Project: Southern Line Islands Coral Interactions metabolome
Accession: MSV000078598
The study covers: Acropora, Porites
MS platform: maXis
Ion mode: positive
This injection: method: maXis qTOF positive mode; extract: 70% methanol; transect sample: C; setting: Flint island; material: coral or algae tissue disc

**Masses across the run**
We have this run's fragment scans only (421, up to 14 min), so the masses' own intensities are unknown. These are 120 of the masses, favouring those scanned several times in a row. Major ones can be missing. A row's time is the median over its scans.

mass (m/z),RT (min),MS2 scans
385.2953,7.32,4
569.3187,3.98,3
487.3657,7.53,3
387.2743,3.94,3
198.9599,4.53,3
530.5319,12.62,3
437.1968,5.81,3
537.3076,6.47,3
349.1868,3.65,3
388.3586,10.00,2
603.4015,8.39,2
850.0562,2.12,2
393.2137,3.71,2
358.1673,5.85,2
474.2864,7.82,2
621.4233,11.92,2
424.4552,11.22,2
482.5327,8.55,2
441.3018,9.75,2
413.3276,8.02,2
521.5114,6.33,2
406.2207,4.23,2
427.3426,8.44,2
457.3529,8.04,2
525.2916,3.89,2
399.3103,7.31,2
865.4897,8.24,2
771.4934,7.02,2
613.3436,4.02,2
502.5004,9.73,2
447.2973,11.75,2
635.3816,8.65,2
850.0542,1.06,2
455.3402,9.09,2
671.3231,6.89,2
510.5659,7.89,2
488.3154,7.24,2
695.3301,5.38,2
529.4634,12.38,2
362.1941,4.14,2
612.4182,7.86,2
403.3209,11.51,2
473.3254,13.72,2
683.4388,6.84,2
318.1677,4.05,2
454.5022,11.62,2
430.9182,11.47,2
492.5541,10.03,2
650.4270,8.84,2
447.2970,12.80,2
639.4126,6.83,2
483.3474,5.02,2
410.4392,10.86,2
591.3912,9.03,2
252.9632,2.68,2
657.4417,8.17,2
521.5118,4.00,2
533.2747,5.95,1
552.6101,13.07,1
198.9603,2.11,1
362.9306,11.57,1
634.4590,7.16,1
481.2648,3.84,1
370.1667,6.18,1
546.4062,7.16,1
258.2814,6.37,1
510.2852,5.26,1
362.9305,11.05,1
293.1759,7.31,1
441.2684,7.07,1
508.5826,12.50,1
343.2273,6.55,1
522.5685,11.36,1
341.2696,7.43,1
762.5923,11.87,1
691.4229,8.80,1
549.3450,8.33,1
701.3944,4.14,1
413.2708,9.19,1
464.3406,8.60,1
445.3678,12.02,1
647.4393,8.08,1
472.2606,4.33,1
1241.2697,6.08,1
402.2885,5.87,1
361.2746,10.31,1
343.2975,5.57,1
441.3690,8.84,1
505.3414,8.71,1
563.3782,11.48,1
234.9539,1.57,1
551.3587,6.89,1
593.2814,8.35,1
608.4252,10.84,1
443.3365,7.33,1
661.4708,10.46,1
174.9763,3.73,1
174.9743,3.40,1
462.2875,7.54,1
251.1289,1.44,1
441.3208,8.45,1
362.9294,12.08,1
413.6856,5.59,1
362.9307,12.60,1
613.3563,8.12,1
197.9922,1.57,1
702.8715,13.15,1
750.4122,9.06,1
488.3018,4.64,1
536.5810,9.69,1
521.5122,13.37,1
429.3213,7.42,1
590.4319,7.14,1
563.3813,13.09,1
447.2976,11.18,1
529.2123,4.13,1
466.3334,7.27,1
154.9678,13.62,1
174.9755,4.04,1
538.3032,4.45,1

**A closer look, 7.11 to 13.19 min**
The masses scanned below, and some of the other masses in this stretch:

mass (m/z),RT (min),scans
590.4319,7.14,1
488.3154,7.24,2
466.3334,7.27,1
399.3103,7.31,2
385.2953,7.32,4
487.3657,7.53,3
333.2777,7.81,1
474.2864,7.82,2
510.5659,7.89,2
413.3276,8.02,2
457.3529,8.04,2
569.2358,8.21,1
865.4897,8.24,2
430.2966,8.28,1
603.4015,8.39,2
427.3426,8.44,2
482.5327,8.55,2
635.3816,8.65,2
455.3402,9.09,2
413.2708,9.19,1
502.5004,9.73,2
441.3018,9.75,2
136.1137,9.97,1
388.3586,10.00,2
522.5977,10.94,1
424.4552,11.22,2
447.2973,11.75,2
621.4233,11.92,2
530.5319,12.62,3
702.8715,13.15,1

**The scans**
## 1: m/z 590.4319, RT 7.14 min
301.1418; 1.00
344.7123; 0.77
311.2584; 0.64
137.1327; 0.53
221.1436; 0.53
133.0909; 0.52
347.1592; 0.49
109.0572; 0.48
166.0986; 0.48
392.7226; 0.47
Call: Ion formula probably C31H60NO9+. A better scan would help confirm this. Some main peaks are unassigned, so the spectrum may be mixed.

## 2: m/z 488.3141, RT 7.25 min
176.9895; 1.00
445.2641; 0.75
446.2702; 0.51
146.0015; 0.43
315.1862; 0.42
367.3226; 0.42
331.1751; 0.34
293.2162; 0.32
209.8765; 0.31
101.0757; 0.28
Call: Ion formula probably C23H48NNaO6P+. Another ion of the same compound would help confirm this.

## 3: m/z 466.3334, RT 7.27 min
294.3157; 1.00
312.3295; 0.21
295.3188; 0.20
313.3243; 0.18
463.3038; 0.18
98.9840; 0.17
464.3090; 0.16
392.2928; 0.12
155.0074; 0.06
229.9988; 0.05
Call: Ion C23H49NO6P+, likely [M+H]+ of C23H48NO6P; structure open. Class: Glycerophospholipids.
Fragment ions: 392.2928 C20H43NO4P+ (loss of C3H6O2); 312.3295 C20H42NO+; 294.3157 C20H40N+; 98.9840 H4O4P+

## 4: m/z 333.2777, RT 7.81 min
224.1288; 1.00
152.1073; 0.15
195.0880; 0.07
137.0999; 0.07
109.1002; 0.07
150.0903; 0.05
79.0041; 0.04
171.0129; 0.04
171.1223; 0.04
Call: Ion formula probably C20H38NaO2+. Another ion of the same compound would help confirm this. Some main peaks are unassigned, so the spectrum may be mixed.

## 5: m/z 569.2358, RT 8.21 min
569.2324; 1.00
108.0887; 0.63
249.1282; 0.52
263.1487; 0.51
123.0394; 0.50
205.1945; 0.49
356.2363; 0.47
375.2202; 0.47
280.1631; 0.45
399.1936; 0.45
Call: Ion formula probably C29H38NaO10+.
Fragment ions: 569.2324 C29H38NaO10+ (precursor); 375.2202 C22H31O5+; 263.1487 C12H23O6+; 249.1282 C18H17O+

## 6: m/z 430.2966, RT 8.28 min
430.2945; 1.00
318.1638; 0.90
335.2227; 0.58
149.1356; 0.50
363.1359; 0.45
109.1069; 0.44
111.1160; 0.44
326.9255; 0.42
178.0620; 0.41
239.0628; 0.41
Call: Ion formula probably C24H41NNaO4+. Another ion of the same compound would help confirm this. Some main peaks are unassigned, so the spectrum may be mixed.

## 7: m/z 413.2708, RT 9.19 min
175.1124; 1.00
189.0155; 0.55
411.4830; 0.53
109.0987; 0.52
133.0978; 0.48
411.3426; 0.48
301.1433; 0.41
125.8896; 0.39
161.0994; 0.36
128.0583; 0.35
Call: Ion formula probably C24H38NaO4+. A better scan would help confirm this. Some main peaks are unassigned, so the spectrum may be mixed.

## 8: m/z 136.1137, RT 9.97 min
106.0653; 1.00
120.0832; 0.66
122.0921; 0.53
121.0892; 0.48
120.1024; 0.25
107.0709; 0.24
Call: The ion is C9H14N+. Some main peaks are unassigned, so the spectrum may be mixed.

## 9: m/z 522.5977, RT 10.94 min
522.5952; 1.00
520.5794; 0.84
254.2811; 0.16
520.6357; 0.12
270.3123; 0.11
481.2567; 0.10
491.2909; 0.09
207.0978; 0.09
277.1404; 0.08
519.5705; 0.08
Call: Ion formula probably C36H76N+.

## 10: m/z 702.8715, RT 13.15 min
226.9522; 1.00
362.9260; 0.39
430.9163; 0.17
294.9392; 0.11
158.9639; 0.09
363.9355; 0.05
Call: Reads as salt cluster ion (C10O10F15Na6+).

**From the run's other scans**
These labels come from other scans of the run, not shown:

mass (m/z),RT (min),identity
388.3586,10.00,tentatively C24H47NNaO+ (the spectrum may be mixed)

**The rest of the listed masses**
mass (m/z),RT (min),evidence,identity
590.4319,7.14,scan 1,tentatively C31H60NO9+ (the spectrum may be mixed)
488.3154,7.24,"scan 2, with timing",probably [M+Na]+ of the molecule that gives 466.3334 (C23H48NO6P)
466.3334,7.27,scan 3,probably C23H48NO6P [M+H]+
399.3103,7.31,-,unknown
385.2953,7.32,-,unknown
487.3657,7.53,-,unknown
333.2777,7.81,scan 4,tentatively C20H38NaO2+ (the spectrum may be mixed)
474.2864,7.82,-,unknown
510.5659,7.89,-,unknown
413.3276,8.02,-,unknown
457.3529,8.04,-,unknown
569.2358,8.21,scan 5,tentatively C29H38NaO10+
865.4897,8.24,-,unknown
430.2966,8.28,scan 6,tentatively C24H41NNaO4+ (the spectrum may be mixed)
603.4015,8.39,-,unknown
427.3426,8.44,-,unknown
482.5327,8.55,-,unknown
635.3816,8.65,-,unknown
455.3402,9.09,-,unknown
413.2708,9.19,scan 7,tentatively C24H38NaO4+ (the spectrum may be mixed)
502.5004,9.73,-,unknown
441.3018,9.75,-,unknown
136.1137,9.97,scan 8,probably C9H14N+ (the spectrum may be mixed)
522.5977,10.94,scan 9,tentatively C36H76N+
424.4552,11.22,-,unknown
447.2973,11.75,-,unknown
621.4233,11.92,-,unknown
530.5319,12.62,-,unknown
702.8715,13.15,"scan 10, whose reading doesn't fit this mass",unknown

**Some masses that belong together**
- At 7.27 min, 2 masses probably come from one molecule, C23H48NO6P: 466.3334 [M+H]+ and 488.3154 [M+Na]+.